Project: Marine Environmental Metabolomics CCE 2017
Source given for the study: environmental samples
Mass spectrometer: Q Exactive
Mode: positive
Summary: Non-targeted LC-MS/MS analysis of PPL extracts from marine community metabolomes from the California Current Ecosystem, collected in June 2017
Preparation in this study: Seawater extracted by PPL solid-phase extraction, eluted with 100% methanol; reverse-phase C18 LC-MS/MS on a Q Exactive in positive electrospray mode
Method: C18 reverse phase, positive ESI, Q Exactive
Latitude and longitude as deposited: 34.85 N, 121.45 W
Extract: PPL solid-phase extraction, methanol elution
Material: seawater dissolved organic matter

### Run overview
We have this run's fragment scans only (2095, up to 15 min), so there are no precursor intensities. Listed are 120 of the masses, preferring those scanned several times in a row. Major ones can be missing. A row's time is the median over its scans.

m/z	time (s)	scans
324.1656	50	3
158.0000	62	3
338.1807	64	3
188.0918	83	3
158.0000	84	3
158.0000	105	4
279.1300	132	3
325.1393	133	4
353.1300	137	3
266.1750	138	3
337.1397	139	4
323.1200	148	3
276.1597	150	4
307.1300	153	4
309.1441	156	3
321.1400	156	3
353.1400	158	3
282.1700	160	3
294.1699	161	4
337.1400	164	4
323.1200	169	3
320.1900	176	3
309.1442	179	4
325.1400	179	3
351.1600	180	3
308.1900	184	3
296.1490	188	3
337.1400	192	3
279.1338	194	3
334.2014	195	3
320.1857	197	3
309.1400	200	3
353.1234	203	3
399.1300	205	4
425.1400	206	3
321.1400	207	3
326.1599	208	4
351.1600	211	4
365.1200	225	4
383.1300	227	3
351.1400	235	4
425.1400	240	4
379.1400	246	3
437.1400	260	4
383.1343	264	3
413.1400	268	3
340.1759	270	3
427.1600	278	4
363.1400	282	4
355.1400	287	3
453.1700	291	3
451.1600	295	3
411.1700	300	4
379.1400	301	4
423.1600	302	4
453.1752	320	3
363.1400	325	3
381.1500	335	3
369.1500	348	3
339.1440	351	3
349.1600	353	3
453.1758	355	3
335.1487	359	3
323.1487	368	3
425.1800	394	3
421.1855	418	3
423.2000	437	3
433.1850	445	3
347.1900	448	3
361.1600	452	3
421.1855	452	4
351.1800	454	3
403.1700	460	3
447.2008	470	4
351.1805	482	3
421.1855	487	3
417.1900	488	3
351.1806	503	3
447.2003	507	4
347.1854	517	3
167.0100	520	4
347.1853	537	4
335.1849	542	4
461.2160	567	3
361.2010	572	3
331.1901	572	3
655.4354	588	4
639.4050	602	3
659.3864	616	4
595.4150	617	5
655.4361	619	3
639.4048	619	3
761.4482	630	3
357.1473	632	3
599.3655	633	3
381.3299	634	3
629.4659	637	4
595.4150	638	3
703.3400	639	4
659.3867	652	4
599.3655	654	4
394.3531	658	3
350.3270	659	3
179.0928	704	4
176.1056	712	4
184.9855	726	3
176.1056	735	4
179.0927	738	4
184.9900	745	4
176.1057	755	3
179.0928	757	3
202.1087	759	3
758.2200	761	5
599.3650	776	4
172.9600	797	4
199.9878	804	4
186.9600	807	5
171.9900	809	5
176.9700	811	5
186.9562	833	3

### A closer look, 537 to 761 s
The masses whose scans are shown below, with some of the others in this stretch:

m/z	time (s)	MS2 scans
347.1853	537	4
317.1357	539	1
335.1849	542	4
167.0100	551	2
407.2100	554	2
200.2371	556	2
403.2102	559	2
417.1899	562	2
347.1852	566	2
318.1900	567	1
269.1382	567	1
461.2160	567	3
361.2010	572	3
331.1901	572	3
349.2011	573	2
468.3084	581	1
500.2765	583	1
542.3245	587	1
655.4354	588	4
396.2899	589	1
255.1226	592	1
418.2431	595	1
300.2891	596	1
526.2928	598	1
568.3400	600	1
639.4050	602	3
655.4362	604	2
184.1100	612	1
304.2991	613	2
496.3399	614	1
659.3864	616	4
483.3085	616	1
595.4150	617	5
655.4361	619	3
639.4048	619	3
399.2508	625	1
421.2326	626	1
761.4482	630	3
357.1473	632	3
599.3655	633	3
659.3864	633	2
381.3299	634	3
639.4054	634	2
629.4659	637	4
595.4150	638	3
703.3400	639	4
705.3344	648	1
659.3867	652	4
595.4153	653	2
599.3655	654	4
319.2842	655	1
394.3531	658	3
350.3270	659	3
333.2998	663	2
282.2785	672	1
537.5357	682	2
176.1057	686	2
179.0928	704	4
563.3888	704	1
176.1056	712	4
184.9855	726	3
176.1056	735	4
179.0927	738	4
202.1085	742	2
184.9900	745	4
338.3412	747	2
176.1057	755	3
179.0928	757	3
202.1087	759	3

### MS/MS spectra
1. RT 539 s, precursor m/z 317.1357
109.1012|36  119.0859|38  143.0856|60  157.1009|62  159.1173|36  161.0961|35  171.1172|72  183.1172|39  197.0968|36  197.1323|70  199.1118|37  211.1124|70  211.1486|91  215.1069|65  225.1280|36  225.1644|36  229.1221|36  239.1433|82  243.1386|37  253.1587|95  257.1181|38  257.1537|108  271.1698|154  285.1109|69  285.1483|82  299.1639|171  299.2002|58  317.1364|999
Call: By mass alone: 171.1172 C13H15+, 161.0961 C11H13O+, 159.1173 C12H15+, 143.0856 C11H11+, 119.0859 C9H11+, 109.1012 C8H13+.

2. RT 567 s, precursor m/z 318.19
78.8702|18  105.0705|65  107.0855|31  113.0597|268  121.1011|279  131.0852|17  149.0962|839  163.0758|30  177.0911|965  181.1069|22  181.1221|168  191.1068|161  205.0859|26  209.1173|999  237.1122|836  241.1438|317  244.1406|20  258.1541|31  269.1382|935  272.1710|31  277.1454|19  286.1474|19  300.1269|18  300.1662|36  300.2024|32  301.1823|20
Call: By mass alone: 149.0962 C10H13O+, 121.1011 C9H13+, 113.0597 C6H9O2+, 105.0705 C8H9+.

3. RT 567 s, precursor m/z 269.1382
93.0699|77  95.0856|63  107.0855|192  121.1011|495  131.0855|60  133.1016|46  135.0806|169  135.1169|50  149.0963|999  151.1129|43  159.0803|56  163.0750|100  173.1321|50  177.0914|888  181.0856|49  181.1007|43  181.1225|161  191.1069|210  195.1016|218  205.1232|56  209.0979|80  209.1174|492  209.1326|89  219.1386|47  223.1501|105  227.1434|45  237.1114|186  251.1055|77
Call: By mass alone: 149.0963 C10H13O+, 135.0806 C9H11O+, 131.0855 C10H11+, 121.1011 C9H13+, 107.0855 C8H11+, 95.0856 C7H11+, 93.0699 C7H9+.

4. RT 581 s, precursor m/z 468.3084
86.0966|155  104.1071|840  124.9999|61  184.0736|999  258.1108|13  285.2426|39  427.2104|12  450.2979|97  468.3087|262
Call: lysophosphatidylcholine; LPC 14:0; C22H46NO7P; [M+H]+.
Annotated peaks:
  86.0966: C5H12N+
  104.1071: C5H14NO+
  124.9999: C2H6O4P+
  184.0736: C5H15NO4P+
  450.2979: C22H45NO6P+ (loss of H2O)
  468.3087: precursor

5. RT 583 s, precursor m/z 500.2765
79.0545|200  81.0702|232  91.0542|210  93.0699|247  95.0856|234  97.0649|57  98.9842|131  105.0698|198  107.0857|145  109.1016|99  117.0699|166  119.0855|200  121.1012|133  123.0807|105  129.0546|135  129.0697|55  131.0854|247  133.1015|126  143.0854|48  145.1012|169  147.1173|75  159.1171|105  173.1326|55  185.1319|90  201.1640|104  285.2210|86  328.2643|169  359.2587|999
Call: lysophosphatidylethanolamine; LPE 20:5; C25H42NO7P; [M+H]+.
Annotated peaks:
  79.0545: C6H7+
  81.0702: C6H9+
  91.0542: C7H7+
  93.0699: C7H9+
  95.0856: C7H11+
  97.0649: C6H9O+
  98.9842: H4O4P+
  105.0698: C8H9+
  107.0857: C8H11+
  109.1016: C8H13+
  117.0699: C9H9+
  119.0855: C9H11+
  121.1012: C9H13+
  123.0807: C8H11O+
  129.0546: C6H9O3+
  129.0697: C10H9+
  131.0854: C10H11+
  133.1015: C10H13+
  143.0854: C11H11+
  145.1012: C11H13+
  147.1173: C11H15+
  159.1171: C12H15+
  173.1326: C13H17+
  185.1319: C14H17+
  201.1640: C15H21+
  285.2210: C20H29O+
  328.2643: C22H34NO+
  359.2587: C23H35O3+

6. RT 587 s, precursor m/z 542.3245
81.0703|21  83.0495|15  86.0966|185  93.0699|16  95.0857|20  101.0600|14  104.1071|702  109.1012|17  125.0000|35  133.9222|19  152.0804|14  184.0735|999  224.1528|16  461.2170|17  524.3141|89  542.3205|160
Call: Level 3: LPC 20:5 | C28H48NO7P | [M+H]+. Double-bond position and branching are not determined.
Annotated peaks:
  86.0966: C5H12N+
  104.1071: C5H14NO+
  184.0735: C5H15NO4P+
  524.3141: C28H47NO6P+ (loss of H2O)
  542.3205: precursor

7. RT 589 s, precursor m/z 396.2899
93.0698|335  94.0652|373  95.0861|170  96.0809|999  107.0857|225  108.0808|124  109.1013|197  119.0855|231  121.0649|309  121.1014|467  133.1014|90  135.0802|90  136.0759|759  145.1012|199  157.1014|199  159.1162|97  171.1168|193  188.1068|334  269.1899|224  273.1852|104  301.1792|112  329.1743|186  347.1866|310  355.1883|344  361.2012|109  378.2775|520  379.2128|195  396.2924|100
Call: By mass alone: 171.1168 C13H15+, 145.1012 C11H13+, 136.0759 C8H10NO+, 135.0802 C9H11O+, 133.1014 C10H13+, 121.1014 C9H13+, 121.0649 C8H9O+, 119.0855 C9H11+, 109.1013 C8H13+, 108.0808 C7H10N+, 107.0857 C8H11+, 96.0809 C6H10N+, 95.0861 C7H11+, 94.0652 C6H8N+, 93.0698 C7H9+.

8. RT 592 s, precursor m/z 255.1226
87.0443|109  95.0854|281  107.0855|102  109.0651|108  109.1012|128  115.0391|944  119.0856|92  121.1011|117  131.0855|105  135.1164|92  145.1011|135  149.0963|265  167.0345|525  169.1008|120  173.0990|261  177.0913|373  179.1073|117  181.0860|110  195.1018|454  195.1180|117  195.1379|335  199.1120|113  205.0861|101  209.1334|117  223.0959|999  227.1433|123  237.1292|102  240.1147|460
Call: By mass alone: 149.0963 C10H13O+, 145.1011 C11H13+, 131.0855 C10H11+, 121.1011 C9H13+, 119.0856 C9H11+, 115.0391 C5H7O3+, 109.1012 C8H13+, 109.0651 C7H9O+, 107.0855 C8H11+, 95.0854 C7H11+, 87.0443 C4H7O2+.

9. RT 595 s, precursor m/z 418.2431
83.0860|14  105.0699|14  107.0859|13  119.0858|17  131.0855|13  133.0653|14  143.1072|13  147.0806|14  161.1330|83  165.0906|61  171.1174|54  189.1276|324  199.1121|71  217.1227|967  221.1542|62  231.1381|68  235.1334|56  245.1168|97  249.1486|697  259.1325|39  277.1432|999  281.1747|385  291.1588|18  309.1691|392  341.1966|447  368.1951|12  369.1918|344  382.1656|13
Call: By mass alone: 171.1174 C13H15+, 161.1330 C12H17+.

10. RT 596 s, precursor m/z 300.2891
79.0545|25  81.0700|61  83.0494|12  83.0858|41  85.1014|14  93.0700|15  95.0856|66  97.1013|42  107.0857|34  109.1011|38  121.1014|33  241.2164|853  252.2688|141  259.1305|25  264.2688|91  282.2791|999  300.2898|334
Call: Level 3: C18H37NO2 | [M+H]+ | SPB 18:1;O2 or isomer. Compound class: sphingoid base.
Annotated peaks:
  79.0545: C6H7+
  81.0700: C6H9+
  83.0858: C6H11+
  85.1014: C6H13+
  93.0700: C7H9+
  95.0856: C7H11+
  97.1013: C7H13+
  107.0857: C8H11+
  109.1011: C8H13+
  121.1014: C9H13+
  252.2688: C17H34N+ (loss of CH4O2)
  264.2688: C18H34N+ (loss of 2 H2O)
  282.2791: C18H36NO+ (loss of H2O)
  300.2898: precursor

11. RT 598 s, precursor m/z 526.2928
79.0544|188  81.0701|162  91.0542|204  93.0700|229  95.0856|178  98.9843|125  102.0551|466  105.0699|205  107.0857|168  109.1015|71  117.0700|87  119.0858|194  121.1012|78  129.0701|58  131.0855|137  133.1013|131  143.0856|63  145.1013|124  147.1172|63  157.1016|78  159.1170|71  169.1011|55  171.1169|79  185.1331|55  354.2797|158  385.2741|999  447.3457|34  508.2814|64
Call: Fragments are those of a lysophosphatidylethanolamine. Mass fits LPE 22:6, C27H44NO7P, as [M+H]+.
Annotated peaks:
  79.0544: C6H7+
  81.0701: C6H9+
  91.0542: C7H7+
  93.0700: C7H9+
  95.0856: C7H11+
  98.9843: H4O4P+
  102.0551: C4H8NO2+
  105.0699: C8H9+
  107.0857: C8H11+
  109.1015: C8H13+
  117.0700: C9H9+
  119.0858: C9H11+
  121.1012: C9H13+
  129.0701: C10H9+
  131.0855: C10H11+
  133.1013: C10H13+
  143.0856: C11H11+
  145.1013: C11H13+
  147.1172: C11H15+
  159.1170: C12H15+
  169.1011: C13H13+
  171.1169: C13H15+
  185.1331: C14H17+
  354.2797: C24H36NO+
  385.2741: C25H37O3+

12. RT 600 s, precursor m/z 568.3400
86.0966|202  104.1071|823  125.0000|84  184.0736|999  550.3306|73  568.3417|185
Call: lysophosphatidylcholine; LPC 22:6; C30H50NO7P; [M+H]+. Double-bond position and branching are not determined.
Annotated peaks:
  86.0966: C5H12N+
  104.1071: C5H14NO+
  125.0000: C2H6O4P+
  184.0736: C5H15NO4P+
  550.3306: C30H49NO6P+ (loss of H2O)
  568.3417: precursor

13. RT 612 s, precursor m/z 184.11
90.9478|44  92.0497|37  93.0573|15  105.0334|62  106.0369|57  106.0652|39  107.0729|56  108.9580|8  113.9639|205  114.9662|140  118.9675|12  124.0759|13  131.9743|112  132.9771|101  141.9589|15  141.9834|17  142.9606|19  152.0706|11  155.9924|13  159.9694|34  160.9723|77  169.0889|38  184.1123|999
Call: By mass alone: 152.0706 C8H10NO2+, 124.0759 C7H10NO+, 106.0652 C7H8N+, 92.0497 C6H6N+.

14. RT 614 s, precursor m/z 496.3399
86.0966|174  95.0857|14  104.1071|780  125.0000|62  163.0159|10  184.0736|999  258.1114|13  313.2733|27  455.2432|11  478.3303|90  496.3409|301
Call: [M+H]+ of LPC 16:0, C24H50NO7P (rule-based lipid annotation).
Annotated peaks:
  86.0966: C5H12N+
  104.1071: C5H14NO+
  125.0000: C2H6O4P+
  184.0736: C5H15NO4P+
  478.3303: C24H49NO6P+ (loss of H2O)
  496.3409: precursor

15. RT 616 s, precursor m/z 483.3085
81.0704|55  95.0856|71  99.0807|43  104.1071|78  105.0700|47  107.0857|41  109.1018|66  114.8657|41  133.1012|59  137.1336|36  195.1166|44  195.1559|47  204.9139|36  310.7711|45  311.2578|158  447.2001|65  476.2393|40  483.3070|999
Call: By mass alone: 133.1012 C10H13+, 109.1018 C8H13+, 107.0857 C8H11+, 105.0700 C8H9+, 104.1071 C5H14NO+, 99.0807 C6H11O+, 95.0856 C7H11+, 81.0704 C6H9+.

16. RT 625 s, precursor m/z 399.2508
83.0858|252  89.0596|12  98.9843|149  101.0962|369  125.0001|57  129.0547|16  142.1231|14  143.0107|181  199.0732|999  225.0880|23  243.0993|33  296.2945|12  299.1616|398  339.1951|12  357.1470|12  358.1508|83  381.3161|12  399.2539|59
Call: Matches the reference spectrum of Tri(butoxyethyl)phosphate. Formula C18H39O7P, ion [M+H]+, structure CCCCOCCOP(=O)(OCCOCCCC)OCCOCCCC. Belongs to Organic phosphoric acids and derivatives.
Annotated peaks:
  83.0858: C6H11+
  98.9843: H4O4P+
  101.0962: C6H13O+
  125.0001: C2H6O4P+
  143.0107: C2H8O5P+
  199.0732: C6H16O5P+
  225.0880: C8H18O5P+
  243.0993: C8H20O6P+
  299.1616: C12H28O6P+
  399.2539: precursor

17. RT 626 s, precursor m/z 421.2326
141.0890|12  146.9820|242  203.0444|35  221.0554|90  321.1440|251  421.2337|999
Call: Comes out with scan 16, and the two masses fit one molecule, C18H39O7P, as [M+H]+ there and [M+Na]+ here. Neutral formula C18H39O7P ([M+Na]+); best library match Tri(butoxyethyl)phosphate, SMILES O(CCOCCCC)P(=O)(OCCOCCCC)OCCOCCCC. Isomers are not excluded. Class: Organic phosphoric acids and derivatives.
Annotated peaks:
  141.0890: C6H14NaO2+
  146.9820: C2H5NaO4P+
  203.0444: C6H13NaO4P+
  221.0554: C6H15NaO5P+
  321.1440: C12H27NaO6P+
  421.2337: precursor

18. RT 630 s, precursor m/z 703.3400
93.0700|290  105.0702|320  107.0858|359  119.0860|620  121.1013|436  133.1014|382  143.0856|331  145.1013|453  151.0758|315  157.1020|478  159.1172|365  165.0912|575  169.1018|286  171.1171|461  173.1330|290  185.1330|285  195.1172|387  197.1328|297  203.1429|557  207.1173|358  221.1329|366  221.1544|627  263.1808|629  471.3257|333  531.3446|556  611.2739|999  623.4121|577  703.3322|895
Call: By mass alone: 173.1330 C13H17+, 171.1171 C13H15+, 169.1018 C13H13+, 165.0912 C10H13O2+, 159.1172 C12H15+, 151.0758 C9H11O2+, 145.1013 C11H13+, 143.0856 C11H11+, 133.1014 C10H13+, 121.1013 C9H13+, 119.0860 C9H11+, 107.0858 C8H11+, 105.0702 C8H9+, 93.0700 C7H9+.

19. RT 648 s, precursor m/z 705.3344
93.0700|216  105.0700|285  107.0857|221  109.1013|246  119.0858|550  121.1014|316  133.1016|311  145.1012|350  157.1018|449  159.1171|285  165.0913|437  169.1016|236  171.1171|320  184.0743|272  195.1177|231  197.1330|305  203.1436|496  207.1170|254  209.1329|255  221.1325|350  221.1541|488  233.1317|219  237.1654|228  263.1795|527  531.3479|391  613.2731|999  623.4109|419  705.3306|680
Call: By mass alone: 171.1171 C13H15+, 169.1016 C13H13+, 165.0913 C10H13O2+, 159.1171 C12H15+, 145.1012 C11H13+, 133.1016 C10H13+, 121.1014 C9H13+, 119.0858 C9H11+, 109.1013 C8H13+, 107.0857 C8H11+, 105.0700 C8H9+, 93.0700 C7H9+.

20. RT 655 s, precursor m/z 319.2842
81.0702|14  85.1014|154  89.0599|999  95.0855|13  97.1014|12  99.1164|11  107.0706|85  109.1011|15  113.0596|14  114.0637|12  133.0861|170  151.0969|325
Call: C18H38O4, [M+H]+: Triethylene Glycol Monododecyl Ether or an isomer (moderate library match). C(COCCCCCCCCCCCC)OCCOCCO The spectrum does not place double bonds or branches.
Annotated peaks:
  85.1014: C6H13+
  97.1014: C7H13+
  99.1164: C7H15+
  107.0706: C4H11O3+
  151.0969: C6H15O4+

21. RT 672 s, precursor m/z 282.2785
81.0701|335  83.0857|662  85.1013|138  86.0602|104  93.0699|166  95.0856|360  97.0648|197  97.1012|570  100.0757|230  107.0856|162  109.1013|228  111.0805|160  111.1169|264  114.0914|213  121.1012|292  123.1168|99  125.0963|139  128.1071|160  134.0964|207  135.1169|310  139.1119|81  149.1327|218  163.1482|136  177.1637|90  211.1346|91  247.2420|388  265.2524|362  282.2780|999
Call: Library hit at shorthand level: FA 18:1 amide | C18H35NO | [M+H]+. Double-bond position and branching are not determined. Belongs to fatty acid amide.
Annotated peaks:
  81.0701: C6H9+
  83.0857: C6H11+
  85.1013: C6H13+
  86.0602: C4H8NO+
  93.0699: C7H9+
  95.0856: C7H11+
  97.0648: C6H9O+
  97.1012: C7H13+
  100.0757: C5H10NO+
  107.0856: C8H11+
  109.1013: C8H13+
  111.0805: C7H11O+
  111.1169: C8H15+
  114.0914: C6H12NO+
  121.1012: C9H13+
  123.1168: C9H15+
  125.0963: C8H13O+
  128.1071: C7H14NO+
  135.1169: C10H15+
  139.1119: C9H15O+
  149.1327: C11H17+
  247.2420: C18H31+ (loss of H2O + NH3)
  265.2524: C18H33O+ (loss of NH3)
  282.2780: precursor

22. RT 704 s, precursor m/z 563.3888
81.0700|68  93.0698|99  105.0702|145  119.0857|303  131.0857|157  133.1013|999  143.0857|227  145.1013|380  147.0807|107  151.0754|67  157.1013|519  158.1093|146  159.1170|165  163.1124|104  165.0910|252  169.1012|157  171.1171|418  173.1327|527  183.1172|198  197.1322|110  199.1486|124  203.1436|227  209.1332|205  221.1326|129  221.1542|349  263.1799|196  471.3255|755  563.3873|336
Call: By mass alone: 173.1327 C13H17+, 171.1171 C13H15+, 169.1012 C13H13+, 163.1124 C11H15O+, 159.1170 C12H15+, 151.0754 C9H11O2+, 145.1013 C11H13+, 143.0857 C11H11+, 133.1013 C10H13+, 131.0857 C10H11+, 119.0857 C9H11+, 105.0702 C8H9+, 93.0698 C7H9+, 81.0700 C6H9+.

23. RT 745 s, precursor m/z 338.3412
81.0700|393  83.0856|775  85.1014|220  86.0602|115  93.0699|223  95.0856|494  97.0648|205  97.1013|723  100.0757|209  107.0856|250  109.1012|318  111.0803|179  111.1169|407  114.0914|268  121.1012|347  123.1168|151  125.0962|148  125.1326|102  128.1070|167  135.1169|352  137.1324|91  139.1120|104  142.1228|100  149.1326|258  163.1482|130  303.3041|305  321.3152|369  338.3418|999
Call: [M+H]+ of FA 22:1 amide, C22H43NO; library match, given at the level the spectrum supports. Belongs to fatty acid amide.
Annotated peaks:
  81.0700: C6H9+
  83.0856: C6H11+
  85.1014: C6H13+
  86.0602: C4H8NO+
  93.0699: C7H9+
  95.0856: C7H11+
  97.0648: C6H9O+
  97.1013: C7H13+
  100.0757: C5H10NO+
  107.0856: C8H11+
  109.1012: C8H13+
  111.0803: C7H11O+
  111.1169: C8H15+
  114.0914: C6H12NO+
  121.1012: C9H13+
  123.1168: C9H15+
  125.0962: C8H13O+
  125.1326: C9H17+
  128.1070: C7H14NO+
  135.1169: C10H15+
  137.1324: C10H17+
  139.1120: C9H15O+
  142.1228: C8H16NO+
  149.1326: C11H17+
  163.1482: C12H19+
  303.3041: C22H39+ (loss of H2O + NH3)
  321.3152: C22H41O+ (loss of NH3)
  338.3418: precursor

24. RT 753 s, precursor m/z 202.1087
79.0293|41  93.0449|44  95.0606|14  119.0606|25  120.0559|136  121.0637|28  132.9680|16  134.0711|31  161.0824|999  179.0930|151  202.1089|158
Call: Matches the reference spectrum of Zeatin. Formula C10H13N5O, ion [M+H-H2O]+, structure CC(=CCNc1ncnc2[nH]cnc12)CO. Compound class: Organoheterocyclic compounds / Imidazopyrimidines.
Annotated peaks:
  79.0293: C4H3N2+
  120.0559: C6H6N3+ (loss of C4H6N2)
  134.0711: C7H8N3+ (loss of C3H4N2)
  161.0824: C8H9N4+ (loss of C2H3N)
  202.1089: precursor

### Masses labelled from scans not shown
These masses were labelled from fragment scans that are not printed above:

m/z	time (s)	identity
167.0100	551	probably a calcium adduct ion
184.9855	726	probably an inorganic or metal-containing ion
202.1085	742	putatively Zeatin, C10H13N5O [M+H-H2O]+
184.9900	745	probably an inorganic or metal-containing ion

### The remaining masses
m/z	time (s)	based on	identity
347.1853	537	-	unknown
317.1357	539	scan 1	unknown
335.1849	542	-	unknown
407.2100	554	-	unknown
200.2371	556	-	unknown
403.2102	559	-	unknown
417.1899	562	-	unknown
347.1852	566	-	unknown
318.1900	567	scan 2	unknown
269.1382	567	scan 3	unknown
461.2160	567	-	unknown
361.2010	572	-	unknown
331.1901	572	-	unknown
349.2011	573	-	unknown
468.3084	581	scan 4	LPC 14:0, C22H46NO7P [M+H]+
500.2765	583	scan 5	LPE 20:5, C25H42NO7P [M+H]+
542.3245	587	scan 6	LPC 20:5, C28H48NO7P [M+H]+
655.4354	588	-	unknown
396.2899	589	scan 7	unknown
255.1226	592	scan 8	unknown
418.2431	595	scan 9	unknown
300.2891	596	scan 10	tentatively SPB 18:1;O2 or an isomer, C18H37NO2 [M+H]+
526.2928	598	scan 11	LPE 22:6, C27H44NO7P [M+H]+
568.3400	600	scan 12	LPC 22:6, C30H50NO7P [M+H]+
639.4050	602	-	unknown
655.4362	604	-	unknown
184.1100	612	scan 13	unknown
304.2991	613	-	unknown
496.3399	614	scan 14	LPC 16:0, C24H50NO7P [M+H]+
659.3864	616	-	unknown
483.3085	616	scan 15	unknown
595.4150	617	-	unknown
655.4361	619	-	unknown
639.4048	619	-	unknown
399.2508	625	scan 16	putatively Tri(butoxyethyl)phosphate, C18H39O7P [M+H]+, usually a lab contaminant
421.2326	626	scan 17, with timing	probably [M+Na]+ of the molecule that gives 399.2508 (putatively Tri(butoxyethyl)phosphate), usually a lab contaminant
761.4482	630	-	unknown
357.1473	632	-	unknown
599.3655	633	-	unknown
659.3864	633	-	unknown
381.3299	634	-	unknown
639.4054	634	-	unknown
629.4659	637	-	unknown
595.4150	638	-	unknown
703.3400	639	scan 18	unknown
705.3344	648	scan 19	unknown
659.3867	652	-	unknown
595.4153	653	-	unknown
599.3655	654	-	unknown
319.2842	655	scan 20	tentatively Triethylene Glycol Monododecyl Ether or an isomer, C18H38O4 [M+H]+, usually a lab contaminant
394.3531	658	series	likely an ethoxylated polymer, in a series 44.026 Da apart in neutral mass
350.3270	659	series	likely an ethoxylated polymer, in a series 44.026 Da apart in neutral mass
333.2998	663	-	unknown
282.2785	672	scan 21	putatively FA 18:1 amide, C18H35NO [M+H]+, usually a lab contaminant
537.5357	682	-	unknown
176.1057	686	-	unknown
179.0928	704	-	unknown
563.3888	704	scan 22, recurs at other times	unknown (perhaps background, or a peak's tail)
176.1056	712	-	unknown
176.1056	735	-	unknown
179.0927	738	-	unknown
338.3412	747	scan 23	putatively FA 22:1 amide, C22H43NO [M+H]+, usually a lab contaminant
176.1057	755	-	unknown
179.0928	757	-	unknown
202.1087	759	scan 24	putatively Zeatin, C10H13N5O [M+H-H2O]+

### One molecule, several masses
- At 625 s, 2 masses probably come from one molecule, putatively Tri(butoxyethyl)phosphate (C18H39O7P), usually a lab contaminant: 399.2508 [M+H]+ and 421.2326 [M+Na]+.